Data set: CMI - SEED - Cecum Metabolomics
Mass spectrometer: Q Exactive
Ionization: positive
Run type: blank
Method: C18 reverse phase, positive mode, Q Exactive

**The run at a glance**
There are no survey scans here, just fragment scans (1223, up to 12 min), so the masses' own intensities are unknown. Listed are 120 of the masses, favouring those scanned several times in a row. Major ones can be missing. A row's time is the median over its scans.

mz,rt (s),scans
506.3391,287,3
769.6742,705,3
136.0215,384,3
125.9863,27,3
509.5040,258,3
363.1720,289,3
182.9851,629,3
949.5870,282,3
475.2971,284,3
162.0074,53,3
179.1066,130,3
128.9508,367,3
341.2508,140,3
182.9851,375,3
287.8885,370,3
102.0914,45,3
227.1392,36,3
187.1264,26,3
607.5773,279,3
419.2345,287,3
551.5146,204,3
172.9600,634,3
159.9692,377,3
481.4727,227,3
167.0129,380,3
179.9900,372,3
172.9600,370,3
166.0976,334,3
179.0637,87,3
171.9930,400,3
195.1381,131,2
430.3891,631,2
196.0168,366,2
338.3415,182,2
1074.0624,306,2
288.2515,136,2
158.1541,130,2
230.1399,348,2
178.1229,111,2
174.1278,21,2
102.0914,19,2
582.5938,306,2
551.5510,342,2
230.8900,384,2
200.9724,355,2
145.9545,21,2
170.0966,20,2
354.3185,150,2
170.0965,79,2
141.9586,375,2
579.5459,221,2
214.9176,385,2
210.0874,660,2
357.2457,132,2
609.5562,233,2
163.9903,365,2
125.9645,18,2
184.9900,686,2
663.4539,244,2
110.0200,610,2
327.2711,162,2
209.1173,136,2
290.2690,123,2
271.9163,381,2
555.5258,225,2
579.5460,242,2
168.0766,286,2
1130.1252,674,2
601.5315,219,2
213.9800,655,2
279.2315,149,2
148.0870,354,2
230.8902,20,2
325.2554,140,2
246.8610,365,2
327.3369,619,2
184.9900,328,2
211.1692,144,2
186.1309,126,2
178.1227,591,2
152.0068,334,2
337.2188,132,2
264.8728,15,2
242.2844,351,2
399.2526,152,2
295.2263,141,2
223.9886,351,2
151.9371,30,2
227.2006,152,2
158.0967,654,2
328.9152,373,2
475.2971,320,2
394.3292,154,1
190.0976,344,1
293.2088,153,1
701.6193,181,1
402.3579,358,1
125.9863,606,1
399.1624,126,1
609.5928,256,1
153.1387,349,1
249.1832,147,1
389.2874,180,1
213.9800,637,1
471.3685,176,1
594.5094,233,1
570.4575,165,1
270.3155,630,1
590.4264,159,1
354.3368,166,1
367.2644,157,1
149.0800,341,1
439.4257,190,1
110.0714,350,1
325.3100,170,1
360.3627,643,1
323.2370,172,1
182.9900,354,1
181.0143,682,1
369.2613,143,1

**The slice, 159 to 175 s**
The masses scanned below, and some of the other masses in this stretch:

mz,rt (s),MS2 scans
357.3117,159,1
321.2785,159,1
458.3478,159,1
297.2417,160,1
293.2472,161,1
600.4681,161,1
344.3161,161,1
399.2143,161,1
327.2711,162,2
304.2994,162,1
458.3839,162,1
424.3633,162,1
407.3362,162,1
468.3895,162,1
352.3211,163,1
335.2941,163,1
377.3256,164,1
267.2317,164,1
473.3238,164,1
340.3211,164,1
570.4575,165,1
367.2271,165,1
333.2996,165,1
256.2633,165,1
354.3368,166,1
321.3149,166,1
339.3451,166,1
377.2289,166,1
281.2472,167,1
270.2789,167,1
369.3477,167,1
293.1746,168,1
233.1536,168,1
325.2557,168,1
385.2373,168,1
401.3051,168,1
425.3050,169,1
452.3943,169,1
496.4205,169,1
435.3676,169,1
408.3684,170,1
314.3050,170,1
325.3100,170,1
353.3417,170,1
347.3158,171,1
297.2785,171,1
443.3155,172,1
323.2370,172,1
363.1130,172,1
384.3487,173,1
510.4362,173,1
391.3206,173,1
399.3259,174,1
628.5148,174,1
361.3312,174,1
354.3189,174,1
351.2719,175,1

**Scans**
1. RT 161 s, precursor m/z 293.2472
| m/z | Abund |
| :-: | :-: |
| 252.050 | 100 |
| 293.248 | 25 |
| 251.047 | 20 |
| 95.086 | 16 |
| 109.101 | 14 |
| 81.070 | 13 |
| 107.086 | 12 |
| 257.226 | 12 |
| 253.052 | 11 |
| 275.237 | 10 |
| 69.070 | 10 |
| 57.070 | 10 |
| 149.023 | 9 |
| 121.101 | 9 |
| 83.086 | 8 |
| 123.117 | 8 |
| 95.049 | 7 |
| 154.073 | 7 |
Composition C19H33O2+; not identified further. Some main peaks are unassigned, so the spectrum may be mixed.

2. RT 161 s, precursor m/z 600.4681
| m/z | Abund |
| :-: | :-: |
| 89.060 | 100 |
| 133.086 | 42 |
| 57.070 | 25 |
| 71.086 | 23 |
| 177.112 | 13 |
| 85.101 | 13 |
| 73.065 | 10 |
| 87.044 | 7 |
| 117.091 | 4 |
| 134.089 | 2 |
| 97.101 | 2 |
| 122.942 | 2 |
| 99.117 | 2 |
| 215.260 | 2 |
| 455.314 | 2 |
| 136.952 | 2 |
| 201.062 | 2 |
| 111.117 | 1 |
Putatively Polidocanol (C30H62O10, [M+NH4]+): CCCCCCCCCCCCOCCOCCOCCOCCOCCOCCOCCOCCOCCO Branching and double-bond position are not determined by this spectrum. Belongs to Organooxygen compounds.
Peak formulas, by exact mass:
- 57.070 = C4H9+
- 71.086 = C5H11+
- 73.065 = C4H9O+
- 85.101 = C6H13+
- 89.060 = C4H9O2+
- 117.091 = C6H13O2+
- 133.086 = C6H13O3+
- 177.112 = C8H17O4+

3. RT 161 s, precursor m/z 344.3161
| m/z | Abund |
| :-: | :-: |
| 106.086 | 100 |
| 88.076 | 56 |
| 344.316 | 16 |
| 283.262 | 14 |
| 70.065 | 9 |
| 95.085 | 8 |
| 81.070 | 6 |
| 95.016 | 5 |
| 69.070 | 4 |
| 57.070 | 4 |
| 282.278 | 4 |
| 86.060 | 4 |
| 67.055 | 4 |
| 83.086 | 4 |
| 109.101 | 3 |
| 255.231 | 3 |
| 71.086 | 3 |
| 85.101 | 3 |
[M+H]+ of C20H41NO3; probably N,N-bis(2-hydroxyethyl)hexadecanamide, CCCCCCCCCCCCCCCC(=O)N(CCO)CCO or a near isomer. Likely class: Fatty Acyls.
Peak formulas, by exact mass:
- 57.070 = C4H9+
- 69.070 = C5H9+
- 70.065 = C4H8N+
- 81.070 = C6H9+
- 88.076 = C4H10NO+
- 95.085 = C7H11+
- 106.086 = C4H12NO2+
- 283.262 = C18H35O2+
- 344.316 = precursor

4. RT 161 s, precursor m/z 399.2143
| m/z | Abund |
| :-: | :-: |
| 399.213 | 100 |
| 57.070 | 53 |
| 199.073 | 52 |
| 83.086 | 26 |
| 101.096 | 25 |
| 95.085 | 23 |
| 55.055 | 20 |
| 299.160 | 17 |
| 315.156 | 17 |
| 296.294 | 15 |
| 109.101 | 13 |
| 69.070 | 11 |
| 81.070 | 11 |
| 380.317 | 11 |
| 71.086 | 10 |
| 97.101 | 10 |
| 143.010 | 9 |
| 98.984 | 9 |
Small ions: 109.101 C8H13+, 101.096 C6H13O+, 97.101 C7H13+, 95.085 C7H11+, 83.086 C6H11+, 81.070 C6H9+, 71.086 C5H11+, 69.070 C5H9+, 57.070 C4H9+, 55.055 C4H7+. Tentative formulas, best first: C17H36O8P+, score 0.23. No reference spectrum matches.

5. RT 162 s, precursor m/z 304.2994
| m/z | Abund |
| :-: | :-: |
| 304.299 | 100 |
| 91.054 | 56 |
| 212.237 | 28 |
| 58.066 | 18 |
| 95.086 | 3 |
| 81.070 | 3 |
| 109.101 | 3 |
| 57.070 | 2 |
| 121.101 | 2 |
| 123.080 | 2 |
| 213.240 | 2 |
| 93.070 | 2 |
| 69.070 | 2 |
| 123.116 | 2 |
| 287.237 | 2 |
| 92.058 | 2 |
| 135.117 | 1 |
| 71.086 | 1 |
Tentatively Benzododecinium, CCCCCCCCCCCC[N+](C)(C)Cc1ccccc1 or a related isomer (C21H38N, [M]+). Likely class: Benzene and substituted derivatives.
Peak formulas, by exact mass:
- 58.066 = C3H8N+
- 81.070 = C6H9+
- 91.054 = C7H7+
- 95.086 = C7H11+
- 109.101 = C8H13+
- 212.237 = C14H30N+
- 304.299 = precursor

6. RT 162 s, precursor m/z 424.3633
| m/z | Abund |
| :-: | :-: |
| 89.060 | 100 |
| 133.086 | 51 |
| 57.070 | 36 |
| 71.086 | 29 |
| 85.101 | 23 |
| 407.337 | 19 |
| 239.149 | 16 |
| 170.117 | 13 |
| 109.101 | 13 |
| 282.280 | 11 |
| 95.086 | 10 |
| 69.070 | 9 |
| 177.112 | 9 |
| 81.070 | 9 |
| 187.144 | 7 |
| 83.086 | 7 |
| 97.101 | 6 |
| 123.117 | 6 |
Tentatively Laureth-5, CCCCCCCCCCCCOCCOCCOCCOCCOCCO or a related isomer (C22H46O6, [M+NH4]+). Likely class: Organooxygen compounds.
Peak formulas, by exact mass:
- 57.070 = C4H9+
- 69.070 = C5H9+
- 71.086 = C5H11+
- 81.070 = C6H9+
- 83.086 = C6H11+
- 85.101 = C6H13+
- 95.086 = C7H11+
- 97.101 = C7H13+
- 109.101 = C8H13+
- 123.117 = C9H15+
- 170.117 = C9H16NO2+
- 239.149 = C10H23O6+
- 407.337 = C22H47O6+

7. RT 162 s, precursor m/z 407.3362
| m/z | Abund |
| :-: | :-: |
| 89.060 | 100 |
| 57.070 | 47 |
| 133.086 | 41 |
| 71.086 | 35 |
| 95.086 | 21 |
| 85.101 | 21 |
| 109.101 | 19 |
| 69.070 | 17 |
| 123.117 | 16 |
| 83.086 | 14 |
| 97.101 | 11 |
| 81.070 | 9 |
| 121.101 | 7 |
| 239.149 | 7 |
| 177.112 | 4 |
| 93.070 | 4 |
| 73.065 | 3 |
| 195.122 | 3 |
Appears at about the same time as scan 6, and the two masses fit one molecule, C22H46O6, as [M+NH4]+ there and [M+H]+ here. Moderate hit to Laureth-5, CCCCCCCCCCCCOCCOCCOCCOCCOCCO; C22H46O6 as [M+H]+. The formula is firmer than the structure. The spectrum does not place double bonds or branches. Compound class: Organooxygen compounds.
Peak formulas, by exact mass:
- 57.070 = C4H9+
- 69.070 = C5H9+
- 71.086 = C5H11+
- 73.065 = C4H9O+
- 83.086 = C6H11+
- 85.101 = C6H13+
- 97.101 = C7H13+
- 195.122 = C8H19O5+
- 239.149 = C10H23O6+

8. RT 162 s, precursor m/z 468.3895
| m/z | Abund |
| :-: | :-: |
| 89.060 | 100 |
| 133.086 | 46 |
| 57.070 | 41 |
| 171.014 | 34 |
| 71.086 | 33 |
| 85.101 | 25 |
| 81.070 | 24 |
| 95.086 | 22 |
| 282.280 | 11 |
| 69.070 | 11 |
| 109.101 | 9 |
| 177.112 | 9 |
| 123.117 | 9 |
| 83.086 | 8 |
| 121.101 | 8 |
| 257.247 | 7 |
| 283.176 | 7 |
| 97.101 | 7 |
Tentatively Hexaethylene glycol monododecyl ether, CCCCCCCCCCCCOCCOCCOCCOCCOCCOCCO or a related isomer (C24H50O7, [M+NH4]+). Likely class: Organooxygen compounds.
Peak formulas, by exact mass:
- 57.070 = C4H9+
- 69.070 = C5H9+
- 71.086 = C5H11+
- 81.070 = C6H9+
- 83.086 = C6H11+
- 85.101 = C6H13+
- 95.086 = C7H11+
- 97.101 = C7H13+
- 109.101 = C8H13+
- 121.101 = C9H13+
- 123.117 = C9H15+
- 257.247 = C16H33O2+
- 283.176 = C12H27O7+

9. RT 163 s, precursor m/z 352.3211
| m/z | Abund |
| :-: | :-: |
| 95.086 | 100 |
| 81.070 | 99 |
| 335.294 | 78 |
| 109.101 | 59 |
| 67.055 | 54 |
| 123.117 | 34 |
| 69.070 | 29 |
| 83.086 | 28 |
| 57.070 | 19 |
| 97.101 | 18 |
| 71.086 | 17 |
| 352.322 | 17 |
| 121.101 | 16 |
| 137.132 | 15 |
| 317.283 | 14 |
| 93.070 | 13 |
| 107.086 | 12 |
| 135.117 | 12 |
A weak lead: FA 22:3, C22H38O2, [M+NH4]+.
Peak formulas, by exact mass:
- 57.070 = C4H9+
- 67.055 = C5H7+
- 69.070 = C5H9+
- 71.086 = C5H11+
- 81.070 = C6H9+
- 83.086 = C6H11+
- 93.070 = C7H9+
- 95.086 = C7H11+
- 97.101 = C7H13+
- 107.086 = C8H11+
- 109.101 = C8H13+
- 121.101 = C9H13+
- 123.117 = C9H15+
- 135.117 = C10H15+
- 137.132 = C10H17+
- 317.283 = C22H37O+
- 335.294 = C22H39O2+
- 352.322 = precursor

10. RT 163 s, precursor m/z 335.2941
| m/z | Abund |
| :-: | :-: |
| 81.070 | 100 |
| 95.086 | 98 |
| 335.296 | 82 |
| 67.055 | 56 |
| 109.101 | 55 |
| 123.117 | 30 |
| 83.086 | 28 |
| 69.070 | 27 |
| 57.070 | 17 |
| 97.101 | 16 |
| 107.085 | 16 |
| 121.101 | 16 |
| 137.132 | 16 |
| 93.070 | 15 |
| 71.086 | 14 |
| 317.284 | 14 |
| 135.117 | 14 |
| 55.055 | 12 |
Appears at about the same time as scan 9, and together they fit one molecule, C22H38O2, as [M+NH4]+ there and [M+H]+ here. That would make the ion C22H39O2+.
Peak formulas, by exact mass:
- 55.055 = C4H7+
- 57.070 = C4H9+
- 67.055 = C5H7+
- 69.070 = C5H9+
- 71.086 = C5H11+
- 81.070 = C6H9+
- 83.086 = C6H11+
- 93.070 = C7H9+
- 95.086 = C7H11+
- 97.101 = C7H13+
- 107.085 = C8H11+
- 109.101 = C8H13+
- 121.101 = C9H13+
- 123.117 = C9H15+
- 135.117 = C10H15+
- 137.132 = C10H17+
- 317.284 = C22H37O+
- 335.296 = precursor

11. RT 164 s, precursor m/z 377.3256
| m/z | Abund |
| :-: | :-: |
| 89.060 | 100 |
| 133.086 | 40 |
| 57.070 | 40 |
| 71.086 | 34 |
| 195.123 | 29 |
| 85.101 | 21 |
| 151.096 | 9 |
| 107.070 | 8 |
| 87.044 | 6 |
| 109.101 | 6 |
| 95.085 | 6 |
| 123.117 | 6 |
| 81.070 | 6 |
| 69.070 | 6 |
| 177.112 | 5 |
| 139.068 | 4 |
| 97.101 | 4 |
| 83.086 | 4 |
Tentatively 2-[2-[2-(2-tridecoxyethoxy)ethoxy]ethoxy]ethanol, CCCCCCCCCCCCCOCCOCCOCCOCCO or a related isomer (C21H44O5, [M+H]+). Likely class: Organooxygen compounds.
Peak formulas, by exact mass:
- 57.070 = C4H9+
- 69.070 = C5H9+
- 71.086 = C5H11+
- 81.070 = C6H9+
- 85.101 = C6H13+
- 87.044 = C4H7O2+
- 95.085 = C7H11+
- 107.070 = C4H11O3+
- 109.101 = C8H13+
- 123.117 = C9H15+
- 151.096 = C6H15O4+
- 195.123 = C8H19O5+

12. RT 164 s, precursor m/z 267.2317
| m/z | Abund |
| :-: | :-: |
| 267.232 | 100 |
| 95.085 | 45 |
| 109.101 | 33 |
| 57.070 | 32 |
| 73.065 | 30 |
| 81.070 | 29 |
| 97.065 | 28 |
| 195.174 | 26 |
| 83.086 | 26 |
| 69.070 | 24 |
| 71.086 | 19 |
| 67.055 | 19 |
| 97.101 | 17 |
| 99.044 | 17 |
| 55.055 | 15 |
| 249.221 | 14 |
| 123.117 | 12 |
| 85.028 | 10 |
Composition C17H31O2+; not identified further.
Peak formulas, by exact mass:
- 55.055 = C4H7+
- 57.070 = C4H9+
- 67.055 = C5H7+
- 69.070 = C5H9+
- 71.086 = C5H11+
- 73.065 = C4H9O+
- 81.070 = C6H9+
- 83.086 = C6H11+
- 85.028 = C4H5O2+
- 95.085 = C7H11+
- 97.065 = C6H9O+
- 97.101 = C7H13+
- 99.044 = C5H7O2+
- 109.101 = C8H13+
- 123.117 = C9H15+
- 195.174 = C13H23O+
- 249.221 = C17H29O+
- 267.232 = precursor

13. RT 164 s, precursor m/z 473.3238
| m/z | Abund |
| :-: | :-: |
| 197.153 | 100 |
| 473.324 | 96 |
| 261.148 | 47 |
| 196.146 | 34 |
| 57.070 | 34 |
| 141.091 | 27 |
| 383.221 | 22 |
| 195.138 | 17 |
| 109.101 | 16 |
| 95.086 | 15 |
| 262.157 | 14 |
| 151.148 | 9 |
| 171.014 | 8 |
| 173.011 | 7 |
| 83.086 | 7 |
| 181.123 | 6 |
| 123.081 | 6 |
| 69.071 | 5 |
Small ions: 151.148 C11H19+, 141.091 C8H13O2+, 123.081 C8H11O+, 109.101 C8H13+, 95.086 C7H11+, 83.086 C6H11+, 69.071 C5H9+, 57.070 C4H9+. Tentative formulas, best first: C29H45O5+, score 0.18. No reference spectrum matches.

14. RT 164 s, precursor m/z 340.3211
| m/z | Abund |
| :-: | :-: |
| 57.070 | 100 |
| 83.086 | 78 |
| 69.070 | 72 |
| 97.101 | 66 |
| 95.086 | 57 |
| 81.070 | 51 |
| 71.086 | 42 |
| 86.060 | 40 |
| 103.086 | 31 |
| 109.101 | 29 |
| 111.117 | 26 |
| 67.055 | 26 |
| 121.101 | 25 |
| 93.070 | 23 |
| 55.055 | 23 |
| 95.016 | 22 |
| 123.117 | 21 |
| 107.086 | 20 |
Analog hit: FA 22:1 | [M+H]+ | delta +0.9952 | +N -CH. Ion C21H42NO2+, neutral C21H41NO2. The formula is firmer than the structure.
Peak formulas, by exact mass:
- 55.055 = C4H7+
- 57.070 = C4H9+
- 67.055 = C5H7+
- 69.070 = C5H9+
- 71.086 = C5H11+
- 81.070 = C6H9+
- 83.086 = C6H11+
- 86.060 = C4H8NO+
- 93.070 = C7H9+
- 95.086 = C7H11+
- 97.101 = C7H13+
- 107.086 = C8H11+
- 109.101 = C8H13+
- 111.117 = C8H15+
- 121.101 = C9H13+
- 123.117 = C9H15+

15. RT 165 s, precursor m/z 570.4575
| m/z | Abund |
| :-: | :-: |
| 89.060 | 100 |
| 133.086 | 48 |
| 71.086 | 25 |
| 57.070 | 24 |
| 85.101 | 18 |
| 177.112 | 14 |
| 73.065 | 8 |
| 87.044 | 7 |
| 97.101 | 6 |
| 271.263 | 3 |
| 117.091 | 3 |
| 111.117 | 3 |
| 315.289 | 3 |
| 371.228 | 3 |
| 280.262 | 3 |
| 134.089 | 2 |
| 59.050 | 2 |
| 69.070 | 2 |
Tentatively CCCCCCCCCCCCCOCCOCCOCCOCCOCCOCCOCCOCCO or a related isomer (C29H60O9, [M+NH4]+). Likely class: Organooxygen compounds.
Structure candidates for C29H60O9 [M+NH4]+, most likely first:
- CCCCCCCCCCCCCOCCOCCOCCOCCOCCOCCOCCOCCO (0.41)
- CC(C)CCCCCCCCCCOCCOCCOCCOCCOCCOCCOCCOCCO (0.10)
- none of these (0.49)
Peak formulas, by exact mass:
- 57.070 = C4H9+
- 71.086 = C5H11+
- 73.065 = C4H9O+
- 85.101 = C6H13+
- 87.044 = C4H7O2+
- 89.060 = C4H9O2+
- 97.101 = C7H13+
- 133.086 = C6H13O3+
- 177.112 = C8H17O4+

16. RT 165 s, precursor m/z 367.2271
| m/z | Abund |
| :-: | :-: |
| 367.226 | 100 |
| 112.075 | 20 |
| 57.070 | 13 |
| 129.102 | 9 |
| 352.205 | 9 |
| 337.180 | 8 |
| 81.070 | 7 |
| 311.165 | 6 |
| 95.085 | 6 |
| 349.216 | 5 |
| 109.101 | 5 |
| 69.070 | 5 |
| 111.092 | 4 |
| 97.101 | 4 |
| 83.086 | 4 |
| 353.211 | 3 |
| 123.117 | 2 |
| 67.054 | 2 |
Mass differences fit H2O to 349.216, C4H8 to 311.165. Small ions: 123.117 C9H15+, 111.092 C6H11N2+, 109.101 C8H13+, 97.101 C7H13+, 95.085 C7H11+, 83.086 C6H11+, 81.070 C6H9+, 69.070 C5H9+, 67.054 C5H7+, 57.070 C4H9+. Formula: undetermined. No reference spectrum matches.

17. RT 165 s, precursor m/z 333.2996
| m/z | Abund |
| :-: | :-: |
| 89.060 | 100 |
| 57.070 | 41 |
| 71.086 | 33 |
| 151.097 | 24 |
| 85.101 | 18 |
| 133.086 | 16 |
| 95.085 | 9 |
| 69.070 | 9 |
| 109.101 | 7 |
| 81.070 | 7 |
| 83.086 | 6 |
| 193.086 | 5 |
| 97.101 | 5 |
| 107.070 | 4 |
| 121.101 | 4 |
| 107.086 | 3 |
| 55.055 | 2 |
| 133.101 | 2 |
Tentatively 2-[2-(2-tridecoxyethoxy)ethoxy]ethanol, CCCCCCCCCCCCCOCCOCCOCCO or a related isomer (C19H40O4, [M+H]+). Likely class: Organooxygen compounds.
Peak formulas, by exact mass:
- 57.070 = C4H9+
- 69.070 = C5H9+
- 71.086 = C5H11+
- 81.070 = C6H9+
- 83.086 = C6H11+
- 85.101 = C6H13+
- 95.085 = C7H11+
- 97.101 = C7H13+
- 107.070 = C4H11O3+
- 109.101 = C8H13+
- 151.097 = C6H15O4+

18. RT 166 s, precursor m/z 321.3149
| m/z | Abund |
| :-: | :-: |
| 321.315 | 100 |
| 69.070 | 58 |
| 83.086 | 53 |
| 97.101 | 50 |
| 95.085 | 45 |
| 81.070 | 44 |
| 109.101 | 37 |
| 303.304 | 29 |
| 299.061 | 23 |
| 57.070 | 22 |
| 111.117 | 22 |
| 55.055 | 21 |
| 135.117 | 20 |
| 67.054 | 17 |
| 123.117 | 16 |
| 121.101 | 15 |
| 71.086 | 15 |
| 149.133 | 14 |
Composition C22H41O+; not identified further. Likely class: Fatty Acyls.
Peak formulas, by exact mass:
- 55.055 = C4H7+
- 57.070 = C4H9+
- 67.054 = C5H7+
- 69.070 = C5H9+
- 71.086 = C5H11+
- 81.070 = C6H9+
- 83.086 = C6H11+
- 95.085 = C7H11+
- 97.101 = C7H13+
- 109.101 = C8H13+
- 111.117 = C8H15+
- 121.101 = C9H13+
- 123.117 = C9H15+
- 135.117 = C10H15+
- 149.133 = C11H17+
- 303.304 = C22H39+
- 321.315 = precursor

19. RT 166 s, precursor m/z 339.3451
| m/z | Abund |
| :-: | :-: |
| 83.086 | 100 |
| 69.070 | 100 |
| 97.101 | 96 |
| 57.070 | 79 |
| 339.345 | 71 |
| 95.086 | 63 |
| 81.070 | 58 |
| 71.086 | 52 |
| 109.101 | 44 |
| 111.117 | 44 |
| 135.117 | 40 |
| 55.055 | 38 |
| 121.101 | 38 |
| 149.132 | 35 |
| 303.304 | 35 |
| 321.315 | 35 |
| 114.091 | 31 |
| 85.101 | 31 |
A weak lead: FA 22:1 amide, C22H43NO, [M+H]+. The selected precursor is its M+1 isotope peak.

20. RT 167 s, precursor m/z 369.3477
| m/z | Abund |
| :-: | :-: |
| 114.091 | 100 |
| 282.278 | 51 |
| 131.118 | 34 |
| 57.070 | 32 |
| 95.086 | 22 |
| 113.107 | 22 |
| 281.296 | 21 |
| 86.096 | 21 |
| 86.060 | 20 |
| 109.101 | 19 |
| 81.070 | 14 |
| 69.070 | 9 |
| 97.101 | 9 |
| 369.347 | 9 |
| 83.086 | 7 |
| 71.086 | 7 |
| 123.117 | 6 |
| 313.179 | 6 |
Composition C22H45N2O2+; not identified further. Another ion of the same compound would help confirm this.
Peak formulas, by exact mass:
- 57.070 = C4H9+
- 69.070 = C5H9+
- 71.086 = C5H11+
- 81.070 = C6H9+
- 83.086 = C6H11+
- 86.060 = C4H8NO+
- 86.096 = C5H12N+
- 95.086 = C7H11+
- 97.101 = C7H13+
- 109.101 = C8H13+
- 113.107 = C6H13N2+
- 114.091 = C6H12NO+
- 123.117 = C9H15+
- 131.118 = C6H15N2O+
- 281.296 = C18H37N2+
- 282.278 = C18H36NO+
- 369.347 = precursor

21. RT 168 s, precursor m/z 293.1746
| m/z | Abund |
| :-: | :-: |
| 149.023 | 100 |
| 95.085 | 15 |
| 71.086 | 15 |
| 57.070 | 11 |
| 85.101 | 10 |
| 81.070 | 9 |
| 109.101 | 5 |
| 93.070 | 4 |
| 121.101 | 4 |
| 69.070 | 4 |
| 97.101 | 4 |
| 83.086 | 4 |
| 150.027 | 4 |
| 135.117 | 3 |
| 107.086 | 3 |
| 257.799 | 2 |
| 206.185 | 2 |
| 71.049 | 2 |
Ion C17H25O4+, likely [M+H]+ of C17H24O4; structure open. Likely class: Benzene and substituted derivatives.
Peak formulas, by exact mass:
- 57.070 = C4H9+
- 69.070 = C5H9+
- 71.086 = C5H11+
- 81.070 = C6H9+
- 85.101 = C6H13+
- 93.070 = C7H9+
- 95.085 = C7H11+
- 97.101 = C7H13+
- 109.101 = C8H13+
- 121.101 = C9H13+
- 149.023 = C8H5O3+

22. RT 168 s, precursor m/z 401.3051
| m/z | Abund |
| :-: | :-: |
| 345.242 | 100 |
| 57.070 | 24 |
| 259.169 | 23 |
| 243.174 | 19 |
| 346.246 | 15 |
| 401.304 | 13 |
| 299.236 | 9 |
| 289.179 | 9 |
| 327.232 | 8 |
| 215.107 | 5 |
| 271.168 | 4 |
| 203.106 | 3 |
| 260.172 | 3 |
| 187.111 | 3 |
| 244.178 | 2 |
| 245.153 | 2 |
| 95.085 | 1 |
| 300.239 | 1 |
Composition C26H41O3+; not identified further.
Peak formulas, by exact mass:
- 57.070 = C4H9+
- 215.107 = C14H15O2+
- 243.174 = C17H23O+
- 259.169 = C17H23O2+
- 271.168 = C18H23O2+
- 289.179 = C18H25O3+
- 299.236 = C21H31O+
- 327.232 = C22H31O2+
- 345.242 = C22H33O3+
- 401.304 = precursor

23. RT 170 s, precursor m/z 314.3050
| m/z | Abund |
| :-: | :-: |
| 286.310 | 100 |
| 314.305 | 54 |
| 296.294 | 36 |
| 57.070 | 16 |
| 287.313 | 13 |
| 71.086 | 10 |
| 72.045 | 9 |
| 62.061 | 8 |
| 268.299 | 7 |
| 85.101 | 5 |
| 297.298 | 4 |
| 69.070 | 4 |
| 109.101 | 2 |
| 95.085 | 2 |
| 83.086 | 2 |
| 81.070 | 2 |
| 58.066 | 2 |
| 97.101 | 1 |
Ion C19H40NO2+, likely [M+H]+ of C19H39NO2; structure open.
Peak formulas, by exact mass:
- 57.070 = C4H9+
- 62.061 = C2H8NO+
- 69.070 = C5H9+
- 71.086 = C5H11+
- 72.045 = C3H6NO+
- 85.101 = C6H13+
- 268.299 = C18H38N+
- 286.310 = C18H40NO+
- 296.294 = C19H38NO+
- 314.305 = precursor

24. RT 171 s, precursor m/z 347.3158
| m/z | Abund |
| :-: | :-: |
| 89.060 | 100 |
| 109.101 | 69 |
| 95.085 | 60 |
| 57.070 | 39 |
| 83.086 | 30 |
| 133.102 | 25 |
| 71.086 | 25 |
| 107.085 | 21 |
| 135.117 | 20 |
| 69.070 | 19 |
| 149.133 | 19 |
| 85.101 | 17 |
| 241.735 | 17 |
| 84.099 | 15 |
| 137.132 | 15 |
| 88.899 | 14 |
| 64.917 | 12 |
Level 4: C20H42O4 | [M+H]+.
Peak formulas, by exact mass:
- 57.070 = C4H9+
- 69.070 = C5H9+
- 71.086 = C5H11+
- 83.086 = C6H11+
- 85.101 = C6H13+
- 95.085 = C7H11+
- 107.085 = C8H11+
- 109.101 = C8H13+
- 133.102 = C10H13+
- 135.117 = C10H15+
- 137.132 = C10H17+
- 149.133 = C11H17+

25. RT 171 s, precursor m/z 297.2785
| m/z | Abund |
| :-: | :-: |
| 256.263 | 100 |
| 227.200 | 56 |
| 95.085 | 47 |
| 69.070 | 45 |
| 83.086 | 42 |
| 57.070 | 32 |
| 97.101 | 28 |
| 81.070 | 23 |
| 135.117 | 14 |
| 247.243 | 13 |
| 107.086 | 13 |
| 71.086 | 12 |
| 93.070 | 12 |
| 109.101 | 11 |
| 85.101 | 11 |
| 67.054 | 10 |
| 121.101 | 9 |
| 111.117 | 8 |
Composition C19H37O2+; not identified further. Likely class: Fatty Acyls.
Peak formulas, by exact mass:
- 57.070 = C4H9+
- 67.054 = C5H7+
- 69.070 = C5H9+
- 71.086 = C5H11+
- 81.070 = C6H9+
- 83.086 = C6H11+
- 85.101 = C6H13+
- 93.070 = C7H9+
- 95.085 = C7H11+
- 97.101 = C7H13+
- 107.086 = C8H11+
- 109.101 = C8H13+
- 111.117 = C8H15+
- 121.101 = C9H13+
- 135.117 = C10H15+
- 227.200 = C14H27O2+
- 247.243 = C18H31+

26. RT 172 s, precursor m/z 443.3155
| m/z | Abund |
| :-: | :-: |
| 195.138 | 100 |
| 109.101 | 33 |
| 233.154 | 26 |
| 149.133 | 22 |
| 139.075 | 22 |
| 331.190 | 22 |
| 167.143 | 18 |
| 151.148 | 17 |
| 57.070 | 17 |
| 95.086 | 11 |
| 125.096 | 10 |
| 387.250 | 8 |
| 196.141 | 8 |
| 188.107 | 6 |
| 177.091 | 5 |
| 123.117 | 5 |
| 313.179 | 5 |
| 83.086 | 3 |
Tentative formulas, best first: C28H43O4+, score 0.84. If C28H43O4+: fragments: 331.190 C20H27O4+, 313.179 C20H25O3+, 233.154 C15H21O2+, 195.138 C12H19O2+, 177.091 C11H13O2+, 167.143 C11H19O+, 151.148 C11H19+, 149.133 C11H17+, 139.075 C8H11O2+, 125.096 C8H13O+, 123.117 C9H15+, 109.101 C8H13+, 95.086 C7H11+, 57.070 C4H9+. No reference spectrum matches.

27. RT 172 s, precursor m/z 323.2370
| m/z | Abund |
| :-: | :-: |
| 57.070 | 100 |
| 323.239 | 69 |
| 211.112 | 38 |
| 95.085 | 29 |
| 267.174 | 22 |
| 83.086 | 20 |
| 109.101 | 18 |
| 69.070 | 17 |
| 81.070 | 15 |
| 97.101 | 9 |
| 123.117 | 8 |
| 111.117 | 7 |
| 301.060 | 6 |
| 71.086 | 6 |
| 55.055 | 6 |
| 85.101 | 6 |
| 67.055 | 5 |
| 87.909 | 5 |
Mass differences fit C4H8 to 267.174. Tentative formulas, best first: C23H31O+, score 0.87. If C23H31O+: peaks explained: 267.174 C19H23O+, 211.112 C15H15O+, 123.117 C9H15+, 111.117 C8H15+, 109.101 C8H13+, 97.101 C7H13+, 95.085 C7H11+, 85.101 C6H13+, 83.086 C6H11+, 81.070 C6H9+, 71.086 C5H11+, 69.070 C5H9+, 67.055 C5H7+, 57.070 C4H9+, 55.055 C4H7+. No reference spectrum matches.

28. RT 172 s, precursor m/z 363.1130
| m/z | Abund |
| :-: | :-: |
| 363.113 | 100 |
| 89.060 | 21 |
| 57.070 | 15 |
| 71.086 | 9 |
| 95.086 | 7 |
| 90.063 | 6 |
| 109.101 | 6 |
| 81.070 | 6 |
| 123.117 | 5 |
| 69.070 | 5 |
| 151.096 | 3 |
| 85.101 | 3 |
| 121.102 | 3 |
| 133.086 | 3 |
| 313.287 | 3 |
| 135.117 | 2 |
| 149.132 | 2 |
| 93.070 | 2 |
Tentative formulas, best first: C11H23O13+, score 0.54. The first would be C11H22O13 as [M+H]+. If C11H23O13+: peaks explained: 151.096 C6H15O4+, 133.086 C6H13O3+, 121.102 C9H13+, 109.101 C8H13+, 95.086 C7H11+, 93.070 C7H9+, 89.060 C4H9O2+, 85.101 C6H13+, 81.070 C6H9+, 71.086 C5H11+, 69.070 C5H9+, 57.070 C4H9+. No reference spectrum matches.

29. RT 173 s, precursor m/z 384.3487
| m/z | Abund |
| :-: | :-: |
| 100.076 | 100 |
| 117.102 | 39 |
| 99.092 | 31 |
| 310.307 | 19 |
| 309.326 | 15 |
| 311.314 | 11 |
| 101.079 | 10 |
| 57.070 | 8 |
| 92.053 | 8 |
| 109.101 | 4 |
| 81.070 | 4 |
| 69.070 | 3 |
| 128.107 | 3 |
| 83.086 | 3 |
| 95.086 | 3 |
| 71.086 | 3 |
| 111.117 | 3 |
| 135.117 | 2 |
Best ion formula, uncertain: C23H46NO3+.

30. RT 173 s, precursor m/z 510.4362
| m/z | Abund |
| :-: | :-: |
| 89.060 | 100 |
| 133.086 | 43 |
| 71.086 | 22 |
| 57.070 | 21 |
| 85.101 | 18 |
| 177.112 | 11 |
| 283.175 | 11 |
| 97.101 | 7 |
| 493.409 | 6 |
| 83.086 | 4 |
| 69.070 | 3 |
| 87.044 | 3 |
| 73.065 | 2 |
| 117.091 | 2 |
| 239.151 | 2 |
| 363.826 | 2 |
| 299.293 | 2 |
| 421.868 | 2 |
Tentatively CCCCCCCCCCCCCCCOCCOCCOCCOCCOCCOCCO or a related isomer (C27H56O7, [M+NH4]+). Likely class: Organooxygen compounds.
Peak formulas, by exact mass:
- 57.070 = C4H9+
- 71.086 = C5H11+
- 85.101 = C6H13+
- 97.101 = C7H13+
- 283.175 = C12H27O7+
- 493.409 = C27H57O7+

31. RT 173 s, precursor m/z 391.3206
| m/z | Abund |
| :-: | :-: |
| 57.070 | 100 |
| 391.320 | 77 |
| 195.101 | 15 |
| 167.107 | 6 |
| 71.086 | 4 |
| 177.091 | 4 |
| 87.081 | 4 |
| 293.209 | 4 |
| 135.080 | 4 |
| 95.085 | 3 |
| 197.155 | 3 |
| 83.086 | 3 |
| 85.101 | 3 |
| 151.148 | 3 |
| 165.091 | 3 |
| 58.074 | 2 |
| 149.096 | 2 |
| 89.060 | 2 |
Composition C25H43O3+; not identified further.
Structure candidates for C25H42O3 [M+H]+, most likely first:
- (3,5-ditert-butyl-4-hydroxyphenyl) undecanoate, CCCCCCCCCCC(=O)Oc1cc(C(C)(C)C)c(O)c(C(C)(C)C)c1 (0.04)
- (3,5-ditert-butyl-4-hydroxyphenyl) 9-methyldecanoate, CC(C)CCCCCCCC(=O)Oc1cc(C(C)(C)C)c(O)c(C(C)(C)C)c1 (0.04)
- (3,5-ditert-butyl-4-hydroxyphenyl) 2-methyldecanoate, CCCCCCCCC(C)C(=O)Oc1cc(C(C)(C)C)c(O)c(C(C)(C)C)c1 (0.04)
- none of these (0.88)
Peak formulas, by exact mass:
- 57.070 = C4H9+
- 71.086 = C5H11+
- 167.107 = C10H15O2+
- 177.091 = C11H13O2+
- 195.101 = C11H15O3+
- 391.320 = precursor

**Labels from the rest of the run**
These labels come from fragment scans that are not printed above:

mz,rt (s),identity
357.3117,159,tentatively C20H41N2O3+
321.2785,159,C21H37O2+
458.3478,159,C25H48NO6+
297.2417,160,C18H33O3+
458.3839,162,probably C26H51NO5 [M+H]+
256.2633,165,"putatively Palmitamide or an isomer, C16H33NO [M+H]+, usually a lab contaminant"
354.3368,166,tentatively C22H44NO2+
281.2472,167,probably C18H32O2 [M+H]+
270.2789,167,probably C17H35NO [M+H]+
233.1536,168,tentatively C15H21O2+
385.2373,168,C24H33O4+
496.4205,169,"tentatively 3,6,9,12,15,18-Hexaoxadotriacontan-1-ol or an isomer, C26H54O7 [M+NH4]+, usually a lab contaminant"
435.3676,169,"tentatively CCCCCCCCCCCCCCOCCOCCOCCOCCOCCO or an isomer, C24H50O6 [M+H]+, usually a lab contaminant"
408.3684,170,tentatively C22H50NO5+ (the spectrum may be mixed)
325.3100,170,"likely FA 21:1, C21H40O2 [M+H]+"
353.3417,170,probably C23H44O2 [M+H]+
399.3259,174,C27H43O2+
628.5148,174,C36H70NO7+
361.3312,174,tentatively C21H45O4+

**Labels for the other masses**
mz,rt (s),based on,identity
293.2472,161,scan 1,probably C19H33O2+ (the spectrum may be mixed)
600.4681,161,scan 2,"putatively Polidocanol or an isomer, C30H62O10 [M+NH4]+, usually a lab contaminant"
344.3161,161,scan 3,"likely N,N-bis(2-hydroxyethyl)hexadecanamide or an isomer, C20H41NO3 [M+H]+, usually a lab contaminant"
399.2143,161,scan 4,unassigned
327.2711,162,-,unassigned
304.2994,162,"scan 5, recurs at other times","tentatively Benzododecinium or an isomer, C21H38N [M]+, usually a lab contaminant (perhaps background, or a peak's tail)"
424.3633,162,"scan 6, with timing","probably [M+NH4]+ of the molecule that gives 407.3362 (tentatively Laureth-5 or an isomer), usually a lab contaminant"
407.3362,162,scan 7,"tentatively Laureth-5 or an isomer, C22H46O6 [M+H]+, usually a lab contaminant"
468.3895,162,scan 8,"tentatively Hexaethylene glycol monododecyl ether or an isomer, C24H50O7 [M+NH4]+, usually a lab contaminant"
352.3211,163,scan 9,"tentatively FA 22:3, C22H38O2 [M+NH4]+"
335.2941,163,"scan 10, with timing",probably [M+H]+ of the molecule that gives 352.3211 (tentatively FA 22:3)
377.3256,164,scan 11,"tentatively 2-[2-[2-(2-tridecoxyethoxy)ethoxy]ethoxy]ethanol or an isomer, C21H44O5 [M+H]+, usually a lab contaminant"
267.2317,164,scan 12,C17H31O2+
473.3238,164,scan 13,unassigned
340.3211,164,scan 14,probably C21H41NO2 [M+H]+
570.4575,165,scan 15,"tentatively CCCCCCCCCCCCCOCCOCCOCCOCCOCCOCCOCCOCCO or an isomer, C29H60O9 [M+NH4]+, usually a lab contaminant"
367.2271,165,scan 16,unassigned
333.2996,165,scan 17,"tentatively 2-[2-(2-tridecoxyethoxy)ethoxy]ethanol or an isomer, C19H40O4 [M+H]+, usually a lab contaminant"
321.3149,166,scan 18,C22H41O+
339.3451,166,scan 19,perhaps an isotope peak of C22H44NO+
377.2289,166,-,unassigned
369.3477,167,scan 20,probably C22H45N2O2+
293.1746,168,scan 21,probably C17H24O4 [M+H]+
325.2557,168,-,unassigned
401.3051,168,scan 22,C26H41O3+
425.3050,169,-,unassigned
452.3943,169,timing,"probably [M+NH4]+ of the molecule that gives 435.3676 (tentatively CCCCCCCCCCCCCCOCCOCCOCCOCCOCCO or an isomer), usually a lab contaminant"
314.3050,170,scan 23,probably C19H39NO2 [M+H]+
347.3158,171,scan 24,probably C20H42O4 [M+H]+
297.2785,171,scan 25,C19H37O2+
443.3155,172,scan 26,unassigned
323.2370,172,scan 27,unassigned
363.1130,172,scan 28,unassigned
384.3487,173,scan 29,tentatively C23H46NO3+
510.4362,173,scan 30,"tentatively CCCCCCCCCCCCCCCOCCOCCOCCOCCOCCOCCO or an isomer, C27H56O7 [M+NH4]+, usually a lab contaminant"
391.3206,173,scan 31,C25H43O3+
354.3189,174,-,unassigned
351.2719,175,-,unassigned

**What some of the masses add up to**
- At 162 s, 2 masses probably come from one molecule, tentatively Laureth-5 or an isomer (C22H46O6), usually a lab contaminant: 407.3362 [M+H]+ and 424.3633 [M+NH4]+.
- At 163 s, 2 masses probably come from one molecule, tentatively FA 22:3 (C22H38O2): 352.3211 [M+NH4]+ and 335.2941 [M+H]+.
- At 169 s, 2 masses probably come from one molecule, tentatively CCCCCCCCCCCCCCOCCOCCOCCOCCOCCO or an isomer (C24H50O6), usually a lab contaminant: 435.3676 [M+H]+ and 452.3943 [M+NH4]+.